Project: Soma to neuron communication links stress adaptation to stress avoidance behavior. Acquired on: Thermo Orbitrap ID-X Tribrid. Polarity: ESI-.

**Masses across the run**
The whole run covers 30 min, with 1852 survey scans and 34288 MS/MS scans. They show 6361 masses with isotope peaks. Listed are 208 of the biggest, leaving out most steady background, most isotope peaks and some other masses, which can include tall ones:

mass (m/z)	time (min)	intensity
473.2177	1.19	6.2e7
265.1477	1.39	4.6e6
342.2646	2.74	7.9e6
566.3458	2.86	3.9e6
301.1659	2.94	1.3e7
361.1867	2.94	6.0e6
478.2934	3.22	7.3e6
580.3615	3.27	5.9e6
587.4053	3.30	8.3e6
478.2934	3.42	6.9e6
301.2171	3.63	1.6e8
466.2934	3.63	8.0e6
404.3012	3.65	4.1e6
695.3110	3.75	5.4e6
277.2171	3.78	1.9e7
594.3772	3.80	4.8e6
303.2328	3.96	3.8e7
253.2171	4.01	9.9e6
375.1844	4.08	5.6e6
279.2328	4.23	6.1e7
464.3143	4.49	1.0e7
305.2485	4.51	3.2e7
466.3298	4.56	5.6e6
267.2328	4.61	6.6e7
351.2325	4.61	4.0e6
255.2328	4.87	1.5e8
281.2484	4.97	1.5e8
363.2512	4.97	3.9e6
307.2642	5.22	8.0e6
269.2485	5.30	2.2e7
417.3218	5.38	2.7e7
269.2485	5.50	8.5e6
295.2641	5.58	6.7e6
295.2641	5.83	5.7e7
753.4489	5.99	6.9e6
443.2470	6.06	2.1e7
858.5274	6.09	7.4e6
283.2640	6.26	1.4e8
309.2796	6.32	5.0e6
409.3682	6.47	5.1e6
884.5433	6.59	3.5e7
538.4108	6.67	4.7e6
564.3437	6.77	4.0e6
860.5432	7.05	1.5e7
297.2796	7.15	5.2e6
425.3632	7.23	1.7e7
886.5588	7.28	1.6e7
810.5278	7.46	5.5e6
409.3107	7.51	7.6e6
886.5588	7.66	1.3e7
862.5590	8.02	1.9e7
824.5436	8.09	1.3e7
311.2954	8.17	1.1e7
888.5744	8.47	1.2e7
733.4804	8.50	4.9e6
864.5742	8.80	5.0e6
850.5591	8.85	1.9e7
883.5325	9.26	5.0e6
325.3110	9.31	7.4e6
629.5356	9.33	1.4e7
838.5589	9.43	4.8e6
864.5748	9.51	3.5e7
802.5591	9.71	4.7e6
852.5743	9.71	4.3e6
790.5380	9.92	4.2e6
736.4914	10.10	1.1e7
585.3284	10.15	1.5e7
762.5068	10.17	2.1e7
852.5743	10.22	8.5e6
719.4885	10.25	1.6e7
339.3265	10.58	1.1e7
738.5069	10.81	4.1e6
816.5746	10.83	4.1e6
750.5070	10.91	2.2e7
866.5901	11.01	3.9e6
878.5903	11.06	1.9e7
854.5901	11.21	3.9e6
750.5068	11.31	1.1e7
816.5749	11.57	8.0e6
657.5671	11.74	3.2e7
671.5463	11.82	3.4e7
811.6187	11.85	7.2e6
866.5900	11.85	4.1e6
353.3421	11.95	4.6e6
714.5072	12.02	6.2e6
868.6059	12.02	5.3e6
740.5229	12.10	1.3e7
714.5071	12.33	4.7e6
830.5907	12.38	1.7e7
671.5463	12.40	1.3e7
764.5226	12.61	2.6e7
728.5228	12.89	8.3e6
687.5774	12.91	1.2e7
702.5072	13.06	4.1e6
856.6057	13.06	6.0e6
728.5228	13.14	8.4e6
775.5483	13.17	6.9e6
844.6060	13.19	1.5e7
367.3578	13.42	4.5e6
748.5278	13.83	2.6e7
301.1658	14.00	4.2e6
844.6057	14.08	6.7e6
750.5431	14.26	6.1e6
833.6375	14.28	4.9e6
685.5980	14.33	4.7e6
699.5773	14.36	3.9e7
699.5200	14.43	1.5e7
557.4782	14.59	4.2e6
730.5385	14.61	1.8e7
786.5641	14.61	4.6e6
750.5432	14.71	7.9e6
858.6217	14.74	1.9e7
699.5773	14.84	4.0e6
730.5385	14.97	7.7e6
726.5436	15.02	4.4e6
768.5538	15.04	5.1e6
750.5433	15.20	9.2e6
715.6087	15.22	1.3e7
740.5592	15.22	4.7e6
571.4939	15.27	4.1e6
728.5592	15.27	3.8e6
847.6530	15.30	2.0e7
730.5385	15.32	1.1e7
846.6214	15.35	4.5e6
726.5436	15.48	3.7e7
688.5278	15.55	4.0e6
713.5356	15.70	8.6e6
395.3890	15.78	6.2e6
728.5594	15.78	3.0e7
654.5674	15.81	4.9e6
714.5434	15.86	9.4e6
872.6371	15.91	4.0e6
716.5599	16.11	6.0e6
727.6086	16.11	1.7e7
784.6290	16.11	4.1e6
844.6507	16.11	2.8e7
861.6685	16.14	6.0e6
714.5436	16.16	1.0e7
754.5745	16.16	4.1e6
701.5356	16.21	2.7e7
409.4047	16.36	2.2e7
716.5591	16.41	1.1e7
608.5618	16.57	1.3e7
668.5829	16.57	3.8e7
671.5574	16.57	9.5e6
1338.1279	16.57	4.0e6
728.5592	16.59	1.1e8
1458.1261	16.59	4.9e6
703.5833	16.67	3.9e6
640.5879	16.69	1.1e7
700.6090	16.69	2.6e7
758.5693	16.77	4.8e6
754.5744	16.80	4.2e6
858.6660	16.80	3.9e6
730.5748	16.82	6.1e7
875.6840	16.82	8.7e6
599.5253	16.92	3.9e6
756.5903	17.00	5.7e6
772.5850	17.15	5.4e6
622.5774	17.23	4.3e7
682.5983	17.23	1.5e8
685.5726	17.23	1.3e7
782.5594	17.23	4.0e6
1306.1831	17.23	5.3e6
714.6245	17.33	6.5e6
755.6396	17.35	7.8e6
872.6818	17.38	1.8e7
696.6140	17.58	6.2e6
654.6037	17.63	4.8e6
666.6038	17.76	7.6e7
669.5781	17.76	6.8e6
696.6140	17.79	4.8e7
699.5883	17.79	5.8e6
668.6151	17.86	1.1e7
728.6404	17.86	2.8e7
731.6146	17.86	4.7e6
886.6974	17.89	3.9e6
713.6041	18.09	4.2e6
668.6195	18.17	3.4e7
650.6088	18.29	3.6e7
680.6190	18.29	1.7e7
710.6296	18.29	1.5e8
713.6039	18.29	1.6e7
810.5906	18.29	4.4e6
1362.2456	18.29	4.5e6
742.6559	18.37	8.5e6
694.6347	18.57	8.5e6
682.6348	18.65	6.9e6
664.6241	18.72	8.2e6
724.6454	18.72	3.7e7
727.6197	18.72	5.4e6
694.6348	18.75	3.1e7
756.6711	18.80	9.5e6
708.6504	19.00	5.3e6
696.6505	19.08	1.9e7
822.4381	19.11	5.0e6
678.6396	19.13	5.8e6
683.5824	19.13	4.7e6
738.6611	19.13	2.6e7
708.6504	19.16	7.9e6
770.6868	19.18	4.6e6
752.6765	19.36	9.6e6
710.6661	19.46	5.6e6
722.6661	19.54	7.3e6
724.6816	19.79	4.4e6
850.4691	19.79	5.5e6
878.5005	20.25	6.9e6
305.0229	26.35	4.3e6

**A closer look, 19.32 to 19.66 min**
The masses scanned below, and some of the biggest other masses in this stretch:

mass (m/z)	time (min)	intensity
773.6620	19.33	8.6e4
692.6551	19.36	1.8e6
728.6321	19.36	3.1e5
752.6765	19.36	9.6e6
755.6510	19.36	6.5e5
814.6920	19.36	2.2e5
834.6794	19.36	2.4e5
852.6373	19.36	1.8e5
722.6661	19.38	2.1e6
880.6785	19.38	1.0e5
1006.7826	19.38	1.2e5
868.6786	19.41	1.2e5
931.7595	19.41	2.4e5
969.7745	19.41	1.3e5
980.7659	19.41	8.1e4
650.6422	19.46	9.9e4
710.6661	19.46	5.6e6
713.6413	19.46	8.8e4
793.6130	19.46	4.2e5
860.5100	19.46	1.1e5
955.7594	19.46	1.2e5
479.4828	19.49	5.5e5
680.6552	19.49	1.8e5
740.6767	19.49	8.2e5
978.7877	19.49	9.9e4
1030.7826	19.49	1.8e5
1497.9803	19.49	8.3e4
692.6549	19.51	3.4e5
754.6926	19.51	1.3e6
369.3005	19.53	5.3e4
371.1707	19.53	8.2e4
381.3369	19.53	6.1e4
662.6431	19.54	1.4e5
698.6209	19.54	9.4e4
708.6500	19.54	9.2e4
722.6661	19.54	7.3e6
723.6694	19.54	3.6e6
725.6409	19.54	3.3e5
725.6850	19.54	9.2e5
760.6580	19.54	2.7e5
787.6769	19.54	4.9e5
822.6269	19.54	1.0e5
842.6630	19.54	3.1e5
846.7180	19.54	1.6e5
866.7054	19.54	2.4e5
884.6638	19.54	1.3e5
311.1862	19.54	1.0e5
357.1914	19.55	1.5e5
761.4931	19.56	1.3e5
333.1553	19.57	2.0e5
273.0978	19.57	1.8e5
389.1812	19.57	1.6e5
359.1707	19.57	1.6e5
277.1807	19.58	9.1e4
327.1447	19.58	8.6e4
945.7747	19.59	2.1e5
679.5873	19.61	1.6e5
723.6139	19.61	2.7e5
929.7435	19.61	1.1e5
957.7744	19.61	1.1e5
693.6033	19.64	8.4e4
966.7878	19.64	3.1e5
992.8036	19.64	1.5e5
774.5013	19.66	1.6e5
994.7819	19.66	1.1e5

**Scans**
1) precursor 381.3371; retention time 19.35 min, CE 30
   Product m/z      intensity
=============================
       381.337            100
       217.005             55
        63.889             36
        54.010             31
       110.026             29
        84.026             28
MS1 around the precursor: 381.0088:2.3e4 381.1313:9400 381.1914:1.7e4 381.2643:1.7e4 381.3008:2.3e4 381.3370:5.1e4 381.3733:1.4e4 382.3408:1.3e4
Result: Tentative composition C24H45O3-. Possibly formed in the source. The spectrum may be mixed.

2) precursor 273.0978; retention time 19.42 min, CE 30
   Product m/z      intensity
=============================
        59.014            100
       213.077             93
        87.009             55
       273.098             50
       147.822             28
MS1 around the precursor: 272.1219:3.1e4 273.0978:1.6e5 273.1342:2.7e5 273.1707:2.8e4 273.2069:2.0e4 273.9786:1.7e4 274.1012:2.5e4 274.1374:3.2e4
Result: Ion formula C12H17O7-; adduct and structure open. (p = 0.99).
Peak formulas, by exact mass: m/z 273.098 C12H17O7- precursor; m/z 213.077 C10H13O5- (loss of C2H4O2); m/z 87.009 C3H3O3-; m/z 59.014 C2H3O2-

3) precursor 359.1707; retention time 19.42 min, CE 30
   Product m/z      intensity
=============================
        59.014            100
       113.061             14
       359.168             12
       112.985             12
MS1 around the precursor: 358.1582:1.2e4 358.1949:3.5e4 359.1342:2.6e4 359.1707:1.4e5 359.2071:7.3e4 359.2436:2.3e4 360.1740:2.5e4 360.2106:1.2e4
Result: Ion formula C17H27O8-; adduct and structure open. (p = 0.90).
Peak formulas, by exact mass: m/z 359.168 C17H27O8- precursor; m/z 113.061 C6H9O2-; m/z 59.014 C2H3O2-

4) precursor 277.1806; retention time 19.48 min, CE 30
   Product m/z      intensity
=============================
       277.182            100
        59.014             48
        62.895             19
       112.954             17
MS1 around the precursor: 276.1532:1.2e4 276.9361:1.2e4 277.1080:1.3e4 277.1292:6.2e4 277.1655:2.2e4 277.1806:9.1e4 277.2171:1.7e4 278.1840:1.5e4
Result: Ion formula C17H25O3-; adduct and structure open. (p = 0.94).
Peak formulas, by exact mass: m/z 277.182 C17H25O3- precursor; m/z 59.014 C2H3O2-

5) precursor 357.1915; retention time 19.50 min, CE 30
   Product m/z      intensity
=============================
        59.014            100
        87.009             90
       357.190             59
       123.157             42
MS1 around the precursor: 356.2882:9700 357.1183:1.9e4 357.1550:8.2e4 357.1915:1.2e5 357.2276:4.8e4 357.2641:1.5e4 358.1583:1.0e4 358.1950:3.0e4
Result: Ion formula C18H29O7-; adduct and structure open. (p = 0.91).
Peak formulas, by exact mass: m/z 357.190 C18H29O7- precursor; m/z 87.009 C3H3O3-; m/z 59.014 C2H3O2-

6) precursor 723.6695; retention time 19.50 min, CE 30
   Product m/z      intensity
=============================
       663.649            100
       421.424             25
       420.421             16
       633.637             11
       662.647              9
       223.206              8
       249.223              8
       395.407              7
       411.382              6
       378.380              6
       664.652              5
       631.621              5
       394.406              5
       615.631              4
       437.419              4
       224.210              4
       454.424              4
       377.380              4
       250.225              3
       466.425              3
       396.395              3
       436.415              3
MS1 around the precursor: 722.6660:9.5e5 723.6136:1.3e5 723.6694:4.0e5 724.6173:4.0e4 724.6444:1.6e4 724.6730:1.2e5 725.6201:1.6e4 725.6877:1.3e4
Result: Ion formula C45H88NO5-; adduct and structure open. The selected precursor is its M+1 isotope peak.

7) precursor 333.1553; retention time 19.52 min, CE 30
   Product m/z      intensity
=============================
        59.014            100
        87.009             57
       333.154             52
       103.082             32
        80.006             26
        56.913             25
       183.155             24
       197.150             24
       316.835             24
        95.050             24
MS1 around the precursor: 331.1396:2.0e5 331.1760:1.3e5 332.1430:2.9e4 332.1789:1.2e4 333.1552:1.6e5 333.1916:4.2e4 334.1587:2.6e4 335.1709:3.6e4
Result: Tentative composition C15H25O8-. A better scan would help confirm this. (p = 0.90).
Peak formulas, by exact mass: m/z 333.154 C15H25O8- precursor; m/z 95.050 C6H7O-; m/z 87.009 C3H3O3-; m/z 59.014 C2H3O2-

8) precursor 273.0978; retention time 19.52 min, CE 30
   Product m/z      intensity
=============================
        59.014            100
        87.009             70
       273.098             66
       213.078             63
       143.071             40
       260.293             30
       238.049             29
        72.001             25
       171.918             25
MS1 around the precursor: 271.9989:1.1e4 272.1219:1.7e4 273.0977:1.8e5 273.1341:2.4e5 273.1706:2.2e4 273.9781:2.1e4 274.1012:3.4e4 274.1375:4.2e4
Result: Ion formula C12H17O7-; adduct and structure open. (p = 0.99).
Peak formulas, by exact mass: m/z 273.098 C12H17O7- precursor; m/z 143.071 C7H11O3-; m/z 87.009 C3H3O3-; m/z 59.014 C2H3O2-

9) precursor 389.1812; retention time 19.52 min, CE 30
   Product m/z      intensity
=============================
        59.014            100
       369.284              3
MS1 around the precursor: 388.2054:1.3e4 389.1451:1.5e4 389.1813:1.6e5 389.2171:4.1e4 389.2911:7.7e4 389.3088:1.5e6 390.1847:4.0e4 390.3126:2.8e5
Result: Ion formula C18H29O9-; adduct and structure open. (p = 0.91).
Peak formulas, by exact mass: m/z 59.014 C2H3O2-

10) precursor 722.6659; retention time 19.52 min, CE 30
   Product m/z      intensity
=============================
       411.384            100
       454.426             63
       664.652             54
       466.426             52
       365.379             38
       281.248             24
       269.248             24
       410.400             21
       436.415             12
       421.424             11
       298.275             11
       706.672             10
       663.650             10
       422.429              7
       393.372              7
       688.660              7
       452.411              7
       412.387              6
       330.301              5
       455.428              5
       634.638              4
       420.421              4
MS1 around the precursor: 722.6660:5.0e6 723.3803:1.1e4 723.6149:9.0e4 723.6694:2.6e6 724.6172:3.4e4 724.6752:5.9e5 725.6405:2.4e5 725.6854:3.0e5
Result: Lipid Cer 45:1;O4 (C45H89NO5, [M-H]-); chains and positions are not fixed. (p = 0.91).
Peak formulas, by exact mass: m/z 466.426 C29H56NO3-; m/z 454.426 C28H56NO3-; m/z 452.411 C28H54NO3-; m/z 436.415 C28H54NO2-; m/z 420.421 C28H54NO-; m/z 411.384 C26H51O3-; m/z 410.400 C26H52NO2-; m/z 365.379 C25H49O-; m/z 330.301 C19H40NO3-; m/z 298.275 C18H36NO2-; m/z 281.248 C18H33O2-; m/z 269.248 C17H33O2-

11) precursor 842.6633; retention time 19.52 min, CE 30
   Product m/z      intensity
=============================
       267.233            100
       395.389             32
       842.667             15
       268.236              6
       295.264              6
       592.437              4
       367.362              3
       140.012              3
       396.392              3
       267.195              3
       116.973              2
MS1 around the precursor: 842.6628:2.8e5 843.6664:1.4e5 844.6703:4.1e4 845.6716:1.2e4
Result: PE 17:1_26:0, C48H94NO8P, [M-H]-; phosphatidylethanolamine by its class-specific fragments.
Peak formulas, by exact mass: m/z 842.667 C48H93NO8P- precursor; m/z 395.389 C26H51O2-; m/z 295.264 C19H35O2-; m/z 267.233 C17H31O2-

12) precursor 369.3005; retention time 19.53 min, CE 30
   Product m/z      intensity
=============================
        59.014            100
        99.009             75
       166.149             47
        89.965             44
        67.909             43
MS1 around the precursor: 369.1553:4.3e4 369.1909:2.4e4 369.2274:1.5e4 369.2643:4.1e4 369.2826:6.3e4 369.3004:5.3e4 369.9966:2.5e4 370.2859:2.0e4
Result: Ion formula C22H41O4-; adduct and structure open. (p = 0.93).
Peak formulas, by exact mass: m/z 99.009 C4H3O3-; m/z 59.014 C2H3O2-

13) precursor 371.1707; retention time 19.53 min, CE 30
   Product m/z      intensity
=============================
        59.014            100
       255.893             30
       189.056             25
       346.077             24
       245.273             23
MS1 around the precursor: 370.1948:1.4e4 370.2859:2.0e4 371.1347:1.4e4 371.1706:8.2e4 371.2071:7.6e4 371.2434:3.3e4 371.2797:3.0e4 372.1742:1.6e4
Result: Ion formula C18H27O8-; adduct and structure open. (p = 0.93).
Peak formulas, by exact mass: m/z 189.056 C11H9O3-; m/z 59.014 C2H3O2-

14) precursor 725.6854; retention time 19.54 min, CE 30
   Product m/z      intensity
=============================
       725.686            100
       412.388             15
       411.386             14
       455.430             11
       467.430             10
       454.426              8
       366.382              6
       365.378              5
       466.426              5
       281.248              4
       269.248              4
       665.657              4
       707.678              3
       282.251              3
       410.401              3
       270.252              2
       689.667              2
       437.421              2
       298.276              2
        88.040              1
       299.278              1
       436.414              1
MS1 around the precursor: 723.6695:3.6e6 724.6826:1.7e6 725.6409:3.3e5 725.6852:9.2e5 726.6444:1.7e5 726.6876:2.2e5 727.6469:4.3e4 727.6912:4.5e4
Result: Ion formula C45H90NO5-; adduct and structure open. The selected precursor is its M+1 isotope peak.

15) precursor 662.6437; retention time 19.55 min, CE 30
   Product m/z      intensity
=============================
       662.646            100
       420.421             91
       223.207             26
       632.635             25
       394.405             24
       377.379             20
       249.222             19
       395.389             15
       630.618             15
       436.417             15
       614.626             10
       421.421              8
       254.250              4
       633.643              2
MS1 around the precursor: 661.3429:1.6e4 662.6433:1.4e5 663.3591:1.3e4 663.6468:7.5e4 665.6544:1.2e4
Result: C43H84NO3-; most likely C43H85NO3 as [M-H]-. No structure assigned. (p = 0.96). Likely class: Sphingolipids.
Peak formulas, by exact mass: m/z 662.646 C43H84NO3- precursor; m/z 632.635 C42H82NO2- (loss of CH2O); m/z 630.618 C42H80NO2- (loss of CH4O); m/z 614.626 C42H80NO- (loss of CH4O2); m/z 436.417 C28H54NO2-; m/z 420.421 C28H54NO-; m/z 395.389 C26H51O2-; m/z 394.405 C26H52NO-; m/z 377.379 C26H49O-; m/z 249.222 C17H29O-; m/z 223.207 C15H27O-

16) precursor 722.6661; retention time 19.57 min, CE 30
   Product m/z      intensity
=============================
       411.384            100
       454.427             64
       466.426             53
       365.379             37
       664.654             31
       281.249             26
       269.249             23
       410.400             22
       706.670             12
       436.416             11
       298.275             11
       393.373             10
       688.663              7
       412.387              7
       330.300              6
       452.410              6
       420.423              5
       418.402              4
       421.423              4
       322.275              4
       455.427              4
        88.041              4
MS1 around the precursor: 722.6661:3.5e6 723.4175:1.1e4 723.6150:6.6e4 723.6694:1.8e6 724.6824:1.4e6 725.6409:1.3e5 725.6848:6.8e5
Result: Lipid Cer 45:1;O4 (C45H89NO5, [M-H]-); chains and positions are not fixed. (p = 0.91).
Peak formulas, by exact mass: m/z 466.426 C29H56NO3-; m/z 454.427 C28H56NO3-; m/z 452.410 C28H54NO3-; m/z 436.416 C28H54NO2-; m/z 411.384 C26H51O3-; m/z 410.400 C26H52NO2-; m/z 393.373 C26H49O2-; m/z 365.379 C25H49O-; m/z 322.275 C20H36NO2-; m/z 298.275 C18H36NO2-; m/z 281.249 C18H33O2-; m/z 269.249 C17H33O2-

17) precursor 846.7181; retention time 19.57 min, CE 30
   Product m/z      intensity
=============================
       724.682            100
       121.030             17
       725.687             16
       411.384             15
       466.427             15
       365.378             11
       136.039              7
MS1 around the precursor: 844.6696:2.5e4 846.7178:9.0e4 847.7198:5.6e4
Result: Tentative composition C52H96NO7-. A better scan would help confirm this. (p = 0.71).
Peak formulas, by exact mass: m/z 724.682 C45H90NO5-; m/z 466.427 C29H56NO3-; m/z 411.384 C26H51O3-; m/z 365.378 C25H49O-; m/z 136.039 C7H6NO2-; m/z 121.030 C7H5O2-

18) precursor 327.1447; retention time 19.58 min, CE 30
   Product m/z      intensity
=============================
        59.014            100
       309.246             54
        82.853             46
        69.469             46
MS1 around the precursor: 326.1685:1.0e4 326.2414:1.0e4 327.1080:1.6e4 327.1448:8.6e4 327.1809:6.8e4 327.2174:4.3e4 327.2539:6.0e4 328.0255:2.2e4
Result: Tentative composition C16H23O7-. A better scan would help confirm this. The spectrum may be mixed.

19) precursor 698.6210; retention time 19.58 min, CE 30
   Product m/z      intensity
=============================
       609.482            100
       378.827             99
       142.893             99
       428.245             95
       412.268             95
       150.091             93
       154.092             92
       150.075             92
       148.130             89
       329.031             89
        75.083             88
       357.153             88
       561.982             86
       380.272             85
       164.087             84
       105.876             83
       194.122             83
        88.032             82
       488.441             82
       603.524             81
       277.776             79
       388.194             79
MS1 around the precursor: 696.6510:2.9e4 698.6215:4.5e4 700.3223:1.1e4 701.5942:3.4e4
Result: Appears at about the same time as scan 15, and the two masses fit one molecule, C43H85NO3, as [M-H]- there and [M+Cl]- here. So this ion is probably C43H85ClNO3-.

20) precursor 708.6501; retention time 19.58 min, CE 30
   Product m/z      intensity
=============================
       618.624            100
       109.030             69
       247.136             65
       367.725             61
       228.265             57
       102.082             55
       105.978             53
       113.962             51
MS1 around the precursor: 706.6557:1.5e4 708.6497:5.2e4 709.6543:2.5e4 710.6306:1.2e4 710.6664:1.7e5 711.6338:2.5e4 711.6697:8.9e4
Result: Comes out with scan 15, and the two masses fit one molecule, C43H85NO3, as [M-H]- there and [M+HCOO]- here. That would make the ion C44H86NO5-.

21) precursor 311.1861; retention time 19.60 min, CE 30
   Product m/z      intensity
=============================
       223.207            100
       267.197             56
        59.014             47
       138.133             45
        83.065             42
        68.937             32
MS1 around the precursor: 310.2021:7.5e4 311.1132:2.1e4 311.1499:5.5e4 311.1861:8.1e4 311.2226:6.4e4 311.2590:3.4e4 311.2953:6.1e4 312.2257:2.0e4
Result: Tentative composition C17H27O5-. (p = 0.71) The spectrum may be mixed.
Peak formulas, by exact mass: m/z 267.197 C16H27O3- (loss of CO2); m/z 223.207 C15H27O- (loss of C2O4); m/z 59.014 C2H3O2-
Chance of each structure for C17H28O5 [M-H]-: COC(C)(C)CCCC(C)CC=C(C(=O)O)C(C)=CC(=O)O: 22%; other: 78%

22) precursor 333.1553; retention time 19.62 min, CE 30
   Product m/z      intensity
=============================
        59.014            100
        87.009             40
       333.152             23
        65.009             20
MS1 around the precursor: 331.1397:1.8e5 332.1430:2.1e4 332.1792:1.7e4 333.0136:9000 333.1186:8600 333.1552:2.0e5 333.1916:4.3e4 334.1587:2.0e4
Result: Ion formula C15H25O8-; adduct and structure open. A better scan would help confirm this. (p = 0.96).
Peak formulas, by exact mass: m/z 333.152 C15H25O8- precursor; m/z 87.009 C3H3O3-; m/z 59.014 C2H3O2-

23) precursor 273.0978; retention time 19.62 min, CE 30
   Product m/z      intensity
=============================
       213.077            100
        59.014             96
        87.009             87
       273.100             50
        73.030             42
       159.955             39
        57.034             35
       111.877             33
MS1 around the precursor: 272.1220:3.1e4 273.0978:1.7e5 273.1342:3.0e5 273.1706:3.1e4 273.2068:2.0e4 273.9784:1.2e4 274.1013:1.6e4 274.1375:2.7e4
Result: Ion formula C12H17O7-; adduct and structure open. (p = 0.99).
Peak formulas, by exact mass: m/z 273.100 C12H17O7- precursor; m/z 213.077 C10H13O5- (loss of C2H4O2); m/z 87.009 C3H3O3-; m/z 73.030 C3H5O2-; m/z 59.014 C2H3O2-; m/z 57.034 C3H5O-

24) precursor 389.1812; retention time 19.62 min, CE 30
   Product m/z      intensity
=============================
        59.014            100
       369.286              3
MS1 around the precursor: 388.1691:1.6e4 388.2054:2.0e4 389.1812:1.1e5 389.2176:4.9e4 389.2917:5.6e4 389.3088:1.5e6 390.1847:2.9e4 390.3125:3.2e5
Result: Tentative composition C18H29O9-. (p = 0.67) The spectrum may be mixed.
Peak formulas, by exact mass: m/z 59.014 C2H3O2-

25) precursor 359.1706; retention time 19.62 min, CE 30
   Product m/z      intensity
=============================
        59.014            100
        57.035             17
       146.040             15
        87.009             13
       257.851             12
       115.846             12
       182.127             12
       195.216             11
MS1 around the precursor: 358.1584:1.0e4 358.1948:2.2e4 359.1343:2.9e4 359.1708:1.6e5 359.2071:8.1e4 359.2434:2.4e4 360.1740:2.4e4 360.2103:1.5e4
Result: Ion formula C17H27O8-; adduct and structure open. (p = 0.99).
Peak formulas, by exact mass: m/z 87.009 C3H3O3-; m/z 59.014 C2H3O2-; m/z 57.035 C3H5O-

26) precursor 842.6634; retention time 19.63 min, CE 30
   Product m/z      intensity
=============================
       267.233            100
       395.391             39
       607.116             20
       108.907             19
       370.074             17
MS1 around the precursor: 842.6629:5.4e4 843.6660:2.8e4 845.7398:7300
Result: Tentatively the lipid PE 43:1 (C48H94NO8P, [M-H]-). (p = 0.62).
Peak formulas, by exact mass: m/z 267.233 C17H31O2-

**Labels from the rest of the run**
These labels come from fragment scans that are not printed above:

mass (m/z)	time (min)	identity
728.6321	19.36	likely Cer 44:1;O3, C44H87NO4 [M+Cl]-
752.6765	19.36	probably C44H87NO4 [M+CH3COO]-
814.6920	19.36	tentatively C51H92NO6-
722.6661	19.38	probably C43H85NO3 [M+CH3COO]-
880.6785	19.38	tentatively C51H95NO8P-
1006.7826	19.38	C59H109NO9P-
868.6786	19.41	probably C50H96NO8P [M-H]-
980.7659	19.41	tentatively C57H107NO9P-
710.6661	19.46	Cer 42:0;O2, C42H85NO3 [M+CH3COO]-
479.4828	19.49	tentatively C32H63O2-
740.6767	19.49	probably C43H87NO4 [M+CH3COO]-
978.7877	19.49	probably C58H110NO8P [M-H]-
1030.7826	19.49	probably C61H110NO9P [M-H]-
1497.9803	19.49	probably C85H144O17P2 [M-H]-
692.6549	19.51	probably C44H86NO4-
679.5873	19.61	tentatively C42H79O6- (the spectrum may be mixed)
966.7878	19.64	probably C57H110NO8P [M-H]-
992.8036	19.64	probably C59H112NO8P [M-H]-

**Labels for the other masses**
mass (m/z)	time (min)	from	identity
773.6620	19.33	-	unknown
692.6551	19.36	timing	probably [M-H]- of the molecule that gives 728.6321 (likely Cer 44:1;O3)
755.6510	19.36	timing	probably [M+NO3]- of the molecule that gives 728.6321 (likely Cer 44:1;O3)
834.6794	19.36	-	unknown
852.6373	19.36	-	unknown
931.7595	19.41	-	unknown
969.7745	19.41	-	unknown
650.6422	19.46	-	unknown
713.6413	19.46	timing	probably [M+NO3]- of the molecule that gives 710.6661 (Cer 42:0;O2)
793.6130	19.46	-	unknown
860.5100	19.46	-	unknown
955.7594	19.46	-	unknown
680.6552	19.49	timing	probably [M-H]- of the molecule that gives 740.6767 (C43H87NO4)
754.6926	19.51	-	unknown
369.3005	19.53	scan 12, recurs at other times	C22H41O4- (perhaps background, or a peak's tail)
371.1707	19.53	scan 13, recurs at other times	C18H27O8- (perhaps background, or a peak's tail)
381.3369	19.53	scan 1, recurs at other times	tentatively C24H45O3- (the spectrum may be mixed) (perhaps background, or a peak's tail)
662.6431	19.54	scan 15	probably C43H85NO3 [M-H]-
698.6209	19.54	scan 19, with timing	probably [M+Cl]- of the molecule that gives 662.6431 (C43H85NO3)
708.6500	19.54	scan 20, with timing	probably [M+HCOO]- of the molecule that gives 662.6431 (C43H85NO3)
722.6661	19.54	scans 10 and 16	Cer 45:1;O4, C45H89NO5 [M-H]-
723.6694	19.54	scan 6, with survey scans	probably an isotope peak of 722.6661
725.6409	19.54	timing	probably [M+NO3]- of the molecule that gives 662.6431 (C43H85NO3)
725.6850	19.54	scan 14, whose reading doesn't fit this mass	unknown
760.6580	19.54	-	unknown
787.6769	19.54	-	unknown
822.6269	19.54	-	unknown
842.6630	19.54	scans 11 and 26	PE 17:1_26:0, C48H94NO8P [M-H]-
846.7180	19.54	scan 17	tentatively C52H96NO7-
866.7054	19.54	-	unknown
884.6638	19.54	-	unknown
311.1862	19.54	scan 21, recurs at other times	tentatively C17H27O5- (the spectrum may be mixed) (perhaps background, or a peak's tail)
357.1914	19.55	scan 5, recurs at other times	C18H29O7- (perhaps background, or a peak's tail)
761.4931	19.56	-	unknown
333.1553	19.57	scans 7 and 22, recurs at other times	tentatively C15H25O8- (perhaps background, or a peak's tail)
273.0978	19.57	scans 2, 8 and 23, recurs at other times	C12H17O7- (perhaps background, or a peak's tail)
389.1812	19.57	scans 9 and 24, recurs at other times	C18H29O9- (perhaps background, or a peak's tail)
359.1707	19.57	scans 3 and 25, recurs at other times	C17H27O8- (perhaps background, or a peak's tail)
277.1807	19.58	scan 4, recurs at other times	C17H25O3- (perhaps background, or a peak's tail)
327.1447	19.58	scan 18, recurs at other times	tentatively C16H23O7- (the spectrum may be mixed) (perhaps background, or a peak's tail)
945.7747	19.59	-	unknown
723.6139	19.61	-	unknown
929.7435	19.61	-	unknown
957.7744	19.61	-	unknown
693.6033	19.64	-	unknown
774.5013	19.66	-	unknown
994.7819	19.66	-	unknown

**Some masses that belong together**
- At 19.36 min, 3 masses probably come from one molecule, likely Cer 44:1;O3 (C44H87NO4): 728.6321 [M+Cl]-, 692.6551 [M-H]- and 755.6510 [M+NO3]-.
- At 19.46 min, 2 masses probably come from one molecule, Cer 42:0;O2 (C42H85NO3): 710.6661 [M+CH3COO]- and 713.6413 [M+NO3]-.
- At 19.49 min, 2 masses probably come from one molecule, C43H87NO4: 740.6767 [M+CH3COO]- and 680.6552 [M-H]-.
- At 19.54 min, 4 masses probably come from one molecule, C43H85NO3: 662.6431 [M-H]-, 708.6500 [M+HCOO]-, 698.6209 [M+Cl]- and 725.6409 [M+NO3]-.